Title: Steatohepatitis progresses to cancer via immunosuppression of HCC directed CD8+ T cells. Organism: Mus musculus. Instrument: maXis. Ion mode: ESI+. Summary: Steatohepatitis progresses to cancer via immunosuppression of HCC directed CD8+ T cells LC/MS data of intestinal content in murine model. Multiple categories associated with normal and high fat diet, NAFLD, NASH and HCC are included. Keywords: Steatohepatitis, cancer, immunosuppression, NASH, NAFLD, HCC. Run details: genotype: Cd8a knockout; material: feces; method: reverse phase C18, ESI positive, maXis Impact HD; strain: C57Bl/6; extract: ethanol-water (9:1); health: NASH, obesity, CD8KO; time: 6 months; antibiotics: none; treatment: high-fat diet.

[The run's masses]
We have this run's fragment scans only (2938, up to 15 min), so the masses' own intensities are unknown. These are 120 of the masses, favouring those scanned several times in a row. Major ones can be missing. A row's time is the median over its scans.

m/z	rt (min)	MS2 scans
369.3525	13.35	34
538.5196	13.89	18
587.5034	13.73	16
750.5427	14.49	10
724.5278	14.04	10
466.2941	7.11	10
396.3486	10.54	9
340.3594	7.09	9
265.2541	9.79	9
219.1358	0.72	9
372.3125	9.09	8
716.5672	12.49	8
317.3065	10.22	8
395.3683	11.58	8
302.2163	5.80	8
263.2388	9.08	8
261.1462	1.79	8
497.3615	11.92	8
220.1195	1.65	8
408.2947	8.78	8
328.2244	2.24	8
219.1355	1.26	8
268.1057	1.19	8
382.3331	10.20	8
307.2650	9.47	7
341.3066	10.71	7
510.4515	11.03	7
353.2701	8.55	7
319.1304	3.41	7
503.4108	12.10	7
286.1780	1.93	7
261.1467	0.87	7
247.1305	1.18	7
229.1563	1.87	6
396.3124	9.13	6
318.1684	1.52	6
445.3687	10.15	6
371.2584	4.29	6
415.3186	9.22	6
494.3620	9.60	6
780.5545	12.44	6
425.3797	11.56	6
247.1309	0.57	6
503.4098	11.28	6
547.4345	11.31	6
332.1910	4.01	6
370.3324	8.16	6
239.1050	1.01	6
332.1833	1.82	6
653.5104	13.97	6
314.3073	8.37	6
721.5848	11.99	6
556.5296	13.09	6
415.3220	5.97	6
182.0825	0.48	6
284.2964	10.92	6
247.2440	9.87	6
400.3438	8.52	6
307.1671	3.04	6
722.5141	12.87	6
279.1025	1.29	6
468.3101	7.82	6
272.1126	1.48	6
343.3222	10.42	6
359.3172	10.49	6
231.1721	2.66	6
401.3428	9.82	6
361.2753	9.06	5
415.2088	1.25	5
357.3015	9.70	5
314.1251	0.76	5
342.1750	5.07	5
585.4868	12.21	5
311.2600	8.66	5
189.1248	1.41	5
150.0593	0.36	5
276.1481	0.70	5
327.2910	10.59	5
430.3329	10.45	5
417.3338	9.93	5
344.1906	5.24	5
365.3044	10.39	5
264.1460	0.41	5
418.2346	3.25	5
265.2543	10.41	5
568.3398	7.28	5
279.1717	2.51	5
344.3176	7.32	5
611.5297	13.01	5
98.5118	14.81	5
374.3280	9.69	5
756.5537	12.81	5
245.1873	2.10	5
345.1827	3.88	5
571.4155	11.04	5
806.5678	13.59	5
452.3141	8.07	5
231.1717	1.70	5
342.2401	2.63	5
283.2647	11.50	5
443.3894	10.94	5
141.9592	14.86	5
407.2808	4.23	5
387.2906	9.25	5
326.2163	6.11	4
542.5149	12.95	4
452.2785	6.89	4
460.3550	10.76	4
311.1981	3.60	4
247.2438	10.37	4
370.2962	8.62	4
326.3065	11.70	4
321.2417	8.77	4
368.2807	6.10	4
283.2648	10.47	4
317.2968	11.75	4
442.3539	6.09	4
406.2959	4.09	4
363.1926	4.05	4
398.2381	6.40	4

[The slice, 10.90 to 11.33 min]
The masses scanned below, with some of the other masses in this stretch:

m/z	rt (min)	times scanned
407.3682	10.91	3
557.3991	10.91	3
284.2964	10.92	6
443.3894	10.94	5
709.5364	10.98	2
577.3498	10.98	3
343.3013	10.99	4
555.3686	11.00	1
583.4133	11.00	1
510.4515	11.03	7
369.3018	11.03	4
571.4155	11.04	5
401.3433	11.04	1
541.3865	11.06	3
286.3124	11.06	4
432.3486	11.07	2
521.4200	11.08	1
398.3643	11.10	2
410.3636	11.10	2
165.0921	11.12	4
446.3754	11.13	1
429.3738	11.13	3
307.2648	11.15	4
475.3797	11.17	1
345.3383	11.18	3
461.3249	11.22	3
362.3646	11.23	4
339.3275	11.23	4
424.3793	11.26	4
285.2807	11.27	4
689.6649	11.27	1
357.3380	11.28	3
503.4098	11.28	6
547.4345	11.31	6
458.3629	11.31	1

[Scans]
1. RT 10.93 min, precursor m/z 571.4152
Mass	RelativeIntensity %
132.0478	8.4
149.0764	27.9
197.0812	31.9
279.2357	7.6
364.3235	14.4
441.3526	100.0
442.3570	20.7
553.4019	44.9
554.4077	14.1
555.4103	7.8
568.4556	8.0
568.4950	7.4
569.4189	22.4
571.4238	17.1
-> Precursor loses H2O to 553.4019. No formula scored well. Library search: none.

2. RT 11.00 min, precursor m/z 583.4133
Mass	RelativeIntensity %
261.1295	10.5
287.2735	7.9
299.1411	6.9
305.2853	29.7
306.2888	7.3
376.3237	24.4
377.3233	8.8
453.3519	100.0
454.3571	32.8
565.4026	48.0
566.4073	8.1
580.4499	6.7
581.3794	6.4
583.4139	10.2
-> Precursor loses H2O to 565.4026. Best ion formula, uncertain: C32H59N2O5S+. (p = 0.56)

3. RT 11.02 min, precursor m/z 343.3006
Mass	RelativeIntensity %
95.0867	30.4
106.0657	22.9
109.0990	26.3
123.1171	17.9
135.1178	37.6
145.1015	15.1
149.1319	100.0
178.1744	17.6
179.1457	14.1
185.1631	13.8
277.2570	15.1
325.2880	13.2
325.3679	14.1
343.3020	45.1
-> Precursor loses H2O to 325.2880. Best ion formula, uncertain: C24H39O+.

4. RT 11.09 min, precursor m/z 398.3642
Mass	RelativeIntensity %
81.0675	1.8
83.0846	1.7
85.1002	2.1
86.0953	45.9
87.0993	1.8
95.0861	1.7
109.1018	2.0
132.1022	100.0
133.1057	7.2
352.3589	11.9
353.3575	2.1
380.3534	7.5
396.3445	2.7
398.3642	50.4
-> Level 2: C24H47NO3 | [M+H]+ | CCCCCCCCCCCCCCCCCC(=O)NC(CC(C)C)C(=O)O Chain isomers are possible.

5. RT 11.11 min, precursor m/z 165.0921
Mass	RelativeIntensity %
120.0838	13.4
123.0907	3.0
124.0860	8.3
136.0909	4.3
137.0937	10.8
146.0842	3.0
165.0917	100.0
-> Best ion formula, uncertain: C10H13O2+. This scan alone may not settle the call.

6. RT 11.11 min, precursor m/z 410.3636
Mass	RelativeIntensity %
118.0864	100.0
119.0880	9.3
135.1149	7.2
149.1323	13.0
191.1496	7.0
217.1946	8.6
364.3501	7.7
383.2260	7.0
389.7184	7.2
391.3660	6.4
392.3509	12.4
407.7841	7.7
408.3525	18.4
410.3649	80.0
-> Precursor loses H2O to 392.3509. Ion C25H48NO3+, likely [M+H]+ of C25H47NO3; structure open. (p = 0.82)

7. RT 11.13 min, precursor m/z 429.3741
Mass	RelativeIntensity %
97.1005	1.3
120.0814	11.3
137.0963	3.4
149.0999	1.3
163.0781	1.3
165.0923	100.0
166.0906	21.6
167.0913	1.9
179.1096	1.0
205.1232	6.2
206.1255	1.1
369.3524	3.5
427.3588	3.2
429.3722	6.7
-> Tentative formulas, best first: C29H49O2+, score 0.82. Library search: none.

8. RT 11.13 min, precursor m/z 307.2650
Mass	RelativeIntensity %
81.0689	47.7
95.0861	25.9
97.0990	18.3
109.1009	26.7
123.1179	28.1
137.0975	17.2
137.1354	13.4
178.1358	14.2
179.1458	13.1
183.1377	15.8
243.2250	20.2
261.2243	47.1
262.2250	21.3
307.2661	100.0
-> Precursor loses C2H6O to 261.2243. The ion is C20H35O2+.

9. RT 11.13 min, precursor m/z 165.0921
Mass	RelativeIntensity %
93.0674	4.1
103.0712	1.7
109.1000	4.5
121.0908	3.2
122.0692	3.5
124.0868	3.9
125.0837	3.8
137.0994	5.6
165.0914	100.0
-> Best ion formula, uncertain: C10H13O2+. This scan alone may not settle the call.

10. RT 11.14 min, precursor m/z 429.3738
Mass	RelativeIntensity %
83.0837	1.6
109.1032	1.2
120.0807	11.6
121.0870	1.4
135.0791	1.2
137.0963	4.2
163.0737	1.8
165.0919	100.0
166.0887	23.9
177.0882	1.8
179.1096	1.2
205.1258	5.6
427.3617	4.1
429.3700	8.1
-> Low-mass fragments fit 120.0807 C8H10N+. Tentative formulas, best first: C29H49O2+, score 0.25. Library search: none.

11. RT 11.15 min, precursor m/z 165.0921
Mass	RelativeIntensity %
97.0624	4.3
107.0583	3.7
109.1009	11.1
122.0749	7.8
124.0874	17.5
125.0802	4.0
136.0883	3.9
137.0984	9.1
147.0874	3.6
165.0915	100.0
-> Best ion formula, uncertain: C10H13O2+. Possibly formed in the source.

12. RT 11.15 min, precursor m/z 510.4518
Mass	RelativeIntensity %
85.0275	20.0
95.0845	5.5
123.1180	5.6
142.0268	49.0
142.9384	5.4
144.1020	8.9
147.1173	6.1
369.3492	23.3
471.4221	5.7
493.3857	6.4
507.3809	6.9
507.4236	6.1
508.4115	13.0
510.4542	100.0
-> Low-mass fragments fit 147.1173 C11H15+, 123.1180 C9H15+. No formula scored well. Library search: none.

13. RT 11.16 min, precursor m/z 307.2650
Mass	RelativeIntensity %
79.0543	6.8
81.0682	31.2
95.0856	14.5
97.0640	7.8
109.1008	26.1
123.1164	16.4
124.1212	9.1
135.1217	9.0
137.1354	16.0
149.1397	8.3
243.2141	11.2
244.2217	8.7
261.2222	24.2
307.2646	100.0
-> Precursor loses C2H6O to 261.2222. The ion is C20H35O2+.

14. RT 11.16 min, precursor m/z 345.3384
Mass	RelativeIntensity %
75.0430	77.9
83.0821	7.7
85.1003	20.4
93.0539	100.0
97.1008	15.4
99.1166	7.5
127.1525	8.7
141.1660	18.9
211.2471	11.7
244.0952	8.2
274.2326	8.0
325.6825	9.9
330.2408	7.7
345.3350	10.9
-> Ion C21H45O3+, likely [M+H]+ of C21H44O3; structure open. (p = 0.84)

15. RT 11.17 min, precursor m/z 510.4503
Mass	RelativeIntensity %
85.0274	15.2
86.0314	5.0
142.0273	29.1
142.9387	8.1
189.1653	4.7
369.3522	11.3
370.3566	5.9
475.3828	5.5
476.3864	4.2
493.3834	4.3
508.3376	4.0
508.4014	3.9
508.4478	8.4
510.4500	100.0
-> No formula scored well. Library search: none.

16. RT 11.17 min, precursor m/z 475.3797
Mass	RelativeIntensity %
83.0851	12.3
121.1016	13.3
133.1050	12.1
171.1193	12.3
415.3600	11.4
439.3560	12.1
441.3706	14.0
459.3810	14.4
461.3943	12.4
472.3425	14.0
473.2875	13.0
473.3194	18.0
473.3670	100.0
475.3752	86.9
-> Precursor loses 2 H2O to 439.3560, C2H4O2 to 415.3600. Best ion formula, uncertain: C30H51O4+.

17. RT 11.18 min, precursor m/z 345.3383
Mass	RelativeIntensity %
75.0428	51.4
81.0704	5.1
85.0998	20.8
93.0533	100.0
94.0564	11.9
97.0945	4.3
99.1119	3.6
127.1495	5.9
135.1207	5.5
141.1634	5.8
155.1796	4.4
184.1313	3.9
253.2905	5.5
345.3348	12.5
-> The ion is C21H45O3+. This scan alone may not settle the call.

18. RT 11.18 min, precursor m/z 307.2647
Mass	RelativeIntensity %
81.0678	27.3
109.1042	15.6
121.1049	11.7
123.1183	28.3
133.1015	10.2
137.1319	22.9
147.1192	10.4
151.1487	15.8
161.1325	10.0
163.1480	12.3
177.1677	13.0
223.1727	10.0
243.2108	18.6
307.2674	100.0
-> Low-mass fragments fit 163.1480 C12H19+, 161.1325 C12H17+, 151.1487 C11H19+, 133.1015 C10H13+, 123.1183 C9H15+. No formula scored well. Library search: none.

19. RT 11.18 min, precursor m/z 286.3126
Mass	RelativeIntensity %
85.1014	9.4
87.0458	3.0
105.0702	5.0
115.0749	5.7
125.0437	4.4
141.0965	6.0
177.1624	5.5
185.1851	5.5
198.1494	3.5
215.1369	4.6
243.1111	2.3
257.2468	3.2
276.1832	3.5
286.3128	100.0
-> Best ion formula, uncertain: C18H40NO+. This scan alone may not settle the call.

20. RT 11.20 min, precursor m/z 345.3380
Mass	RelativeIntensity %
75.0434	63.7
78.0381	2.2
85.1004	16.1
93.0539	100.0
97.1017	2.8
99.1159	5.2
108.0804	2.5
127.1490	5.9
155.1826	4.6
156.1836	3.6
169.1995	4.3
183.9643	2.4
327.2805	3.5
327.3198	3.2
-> Lipid MG O-18:0 (C21H44O3, [M+H]+); chains and positions are not fixed. (p = 0.94)

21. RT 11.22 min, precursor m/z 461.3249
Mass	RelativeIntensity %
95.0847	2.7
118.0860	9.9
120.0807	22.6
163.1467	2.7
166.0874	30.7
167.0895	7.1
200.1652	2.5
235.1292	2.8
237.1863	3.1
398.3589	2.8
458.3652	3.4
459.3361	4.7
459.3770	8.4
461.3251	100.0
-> Low-mass fragments fit 120.0807 C8H10N+, 118.0860 C5H12NO2+. Often a marker: 120.0807 (phenylalanine immonium); isomers are possible. No formula scored well. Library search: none.

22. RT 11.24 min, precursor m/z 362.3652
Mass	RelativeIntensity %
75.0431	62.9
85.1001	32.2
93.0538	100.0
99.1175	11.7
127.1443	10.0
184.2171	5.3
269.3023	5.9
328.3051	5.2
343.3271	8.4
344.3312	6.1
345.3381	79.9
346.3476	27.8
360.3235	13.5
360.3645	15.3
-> Comes out with scan 20, and the two masses fit one molecule, C21H44O3, as [M+H]+ there and [M+NH4]+ here. So this ion is probably C21H48NO3+.

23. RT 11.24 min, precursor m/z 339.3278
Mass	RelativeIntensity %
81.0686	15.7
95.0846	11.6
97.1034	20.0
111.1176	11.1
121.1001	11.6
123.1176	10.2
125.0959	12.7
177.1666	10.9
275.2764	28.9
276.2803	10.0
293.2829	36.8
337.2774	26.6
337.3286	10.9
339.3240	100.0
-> The ion is C22H43O2+. This scan alone may not settle the call.

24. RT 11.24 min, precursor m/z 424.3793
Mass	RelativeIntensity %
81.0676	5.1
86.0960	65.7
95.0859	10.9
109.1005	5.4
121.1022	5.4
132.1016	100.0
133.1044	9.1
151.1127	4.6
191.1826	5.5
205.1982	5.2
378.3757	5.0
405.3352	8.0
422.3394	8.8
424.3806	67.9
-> Tentatively the lipid FA 20:1 amide of leucine (C26H49NO3, [M+H]+). (p = 0.64)

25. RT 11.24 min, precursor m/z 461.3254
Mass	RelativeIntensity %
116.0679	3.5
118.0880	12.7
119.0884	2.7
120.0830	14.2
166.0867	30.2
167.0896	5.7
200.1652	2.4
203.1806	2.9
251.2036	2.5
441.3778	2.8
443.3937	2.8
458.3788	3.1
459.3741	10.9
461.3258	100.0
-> No formula scored well. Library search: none.

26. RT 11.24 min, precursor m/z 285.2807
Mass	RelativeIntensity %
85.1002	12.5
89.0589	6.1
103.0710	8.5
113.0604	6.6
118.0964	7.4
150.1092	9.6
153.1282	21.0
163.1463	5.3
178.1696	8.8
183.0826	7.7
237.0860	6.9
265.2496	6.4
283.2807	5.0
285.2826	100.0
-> Low-mass fragments fit 85.1002 C6H13+. No formula scored well. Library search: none.

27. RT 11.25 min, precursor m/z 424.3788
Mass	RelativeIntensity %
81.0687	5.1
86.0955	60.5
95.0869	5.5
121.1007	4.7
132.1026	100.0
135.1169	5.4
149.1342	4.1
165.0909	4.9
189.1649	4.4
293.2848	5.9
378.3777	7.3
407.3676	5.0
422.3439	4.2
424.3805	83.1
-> Tentatively the lipid FA 20:1 amide of leucine (C26H49NO3, [M+H]+). (p = 0.65)

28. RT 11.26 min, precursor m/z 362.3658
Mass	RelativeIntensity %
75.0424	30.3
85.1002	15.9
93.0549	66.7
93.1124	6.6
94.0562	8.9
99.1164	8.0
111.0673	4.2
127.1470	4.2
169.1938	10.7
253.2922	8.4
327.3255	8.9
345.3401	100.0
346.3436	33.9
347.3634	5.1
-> Elutes with scan 20, and the two masses fit one molecule, C21H44O3, as [M+H]+ there and [M+NH4]+ here. That would make the ion C21H48NO3+.

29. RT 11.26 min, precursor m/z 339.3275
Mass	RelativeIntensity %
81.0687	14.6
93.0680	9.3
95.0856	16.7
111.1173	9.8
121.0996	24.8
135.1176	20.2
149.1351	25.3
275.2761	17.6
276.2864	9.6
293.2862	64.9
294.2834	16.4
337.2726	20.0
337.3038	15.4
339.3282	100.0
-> Precursor loses C2H6O to 293.2862. Likely the lipid FA 20:1 ethyl ester (C22H42O2, [M+H]+).

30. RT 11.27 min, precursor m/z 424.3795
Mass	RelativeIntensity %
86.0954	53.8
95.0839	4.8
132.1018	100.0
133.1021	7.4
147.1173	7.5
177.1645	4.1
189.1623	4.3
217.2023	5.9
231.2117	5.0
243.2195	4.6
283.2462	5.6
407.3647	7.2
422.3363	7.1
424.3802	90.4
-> Ion C26H50NO3+, likely [M+H]+ of C26H49NO3; structure open. (p = 0.98) Class: Carboxylic acids and derivatives.

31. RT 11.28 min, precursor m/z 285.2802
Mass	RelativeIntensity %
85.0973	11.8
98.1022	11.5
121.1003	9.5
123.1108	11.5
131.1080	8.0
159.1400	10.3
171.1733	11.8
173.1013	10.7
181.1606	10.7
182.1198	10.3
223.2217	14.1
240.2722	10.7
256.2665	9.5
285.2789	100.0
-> Best ion formula, uncertain: C18H37O2+. This scan alone may not settle the call.

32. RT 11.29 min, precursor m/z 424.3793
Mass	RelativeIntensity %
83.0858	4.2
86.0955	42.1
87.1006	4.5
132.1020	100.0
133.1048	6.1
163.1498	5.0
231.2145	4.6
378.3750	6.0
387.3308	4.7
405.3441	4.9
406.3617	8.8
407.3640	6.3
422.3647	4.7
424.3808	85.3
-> Tentatively the lipid FA 20:1 amide of leucine (C26H49NO3, [M+H]+). (p = 0.65)

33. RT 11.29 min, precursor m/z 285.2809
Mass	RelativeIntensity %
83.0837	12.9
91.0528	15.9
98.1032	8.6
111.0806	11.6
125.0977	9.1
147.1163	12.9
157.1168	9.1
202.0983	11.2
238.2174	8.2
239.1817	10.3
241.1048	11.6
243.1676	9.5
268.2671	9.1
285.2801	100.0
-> Best ion formula, uncertain: C18H37O2+. This scan alone may not settle the call.

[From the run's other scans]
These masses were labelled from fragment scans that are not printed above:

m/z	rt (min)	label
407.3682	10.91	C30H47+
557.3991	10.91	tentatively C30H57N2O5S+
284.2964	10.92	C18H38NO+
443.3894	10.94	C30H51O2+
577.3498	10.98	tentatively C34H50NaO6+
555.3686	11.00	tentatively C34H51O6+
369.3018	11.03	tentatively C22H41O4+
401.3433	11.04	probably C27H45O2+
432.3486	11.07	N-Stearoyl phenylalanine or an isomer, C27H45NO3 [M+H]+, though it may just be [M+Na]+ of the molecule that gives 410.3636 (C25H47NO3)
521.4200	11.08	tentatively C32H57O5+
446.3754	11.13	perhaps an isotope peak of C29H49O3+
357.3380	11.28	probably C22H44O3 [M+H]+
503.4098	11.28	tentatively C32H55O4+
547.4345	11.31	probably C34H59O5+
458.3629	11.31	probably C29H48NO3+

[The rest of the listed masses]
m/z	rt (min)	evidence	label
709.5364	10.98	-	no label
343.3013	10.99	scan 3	tentatively C24H39O+
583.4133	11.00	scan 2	tentatively C32H59N2O5S+
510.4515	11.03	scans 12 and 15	no label
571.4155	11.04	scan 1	no label
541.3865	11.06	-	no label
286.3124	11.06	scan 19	tentatively C18H40NO+
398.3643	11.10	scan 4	putatively CCCCCCCCCCCCCCCCCC(=O)NC(CC(C)C)C(=O)O or an isomer, C24H47NO3 [M+H]+
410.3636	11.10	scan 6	probably C25H47NO3 [M+H]+
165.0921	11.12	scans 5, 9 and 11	tentatively C10H13O2+
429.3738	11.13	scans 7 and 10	no label
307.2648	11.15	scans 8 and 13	probably C20H35O2+
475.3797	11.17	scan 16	tentatively C30H51O4+
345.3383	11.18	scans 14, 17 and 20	MG O-18:0, C21H44O3 [M+H]+
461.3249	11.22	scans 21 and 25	no label
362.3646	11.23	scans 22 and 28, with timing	probably [M+NH4]+ of the molecule that gives 345.3383 (MG O-18:0)
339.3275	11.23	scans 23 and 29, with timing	likely FA 20:1 ethyl ester, C22H42O2 [M+H]+, though it may just be [M+H-H2O]+ of the molecule that gives 357.3380 (C22H44O3)
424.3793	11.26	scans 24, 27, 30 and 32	tentatively FA 20:1 amide of leucine, C26H49NO3 [M+H]+
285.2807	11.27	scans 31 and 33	tentatively C18H37O2+
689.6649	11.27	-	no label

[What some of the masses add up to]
- At 11.18 min, 2 masses probably come from one molecule, MG O-18:0 (C21H44O3): 345.3383 [M+H]+ and 362.3646 [M+NH4]+.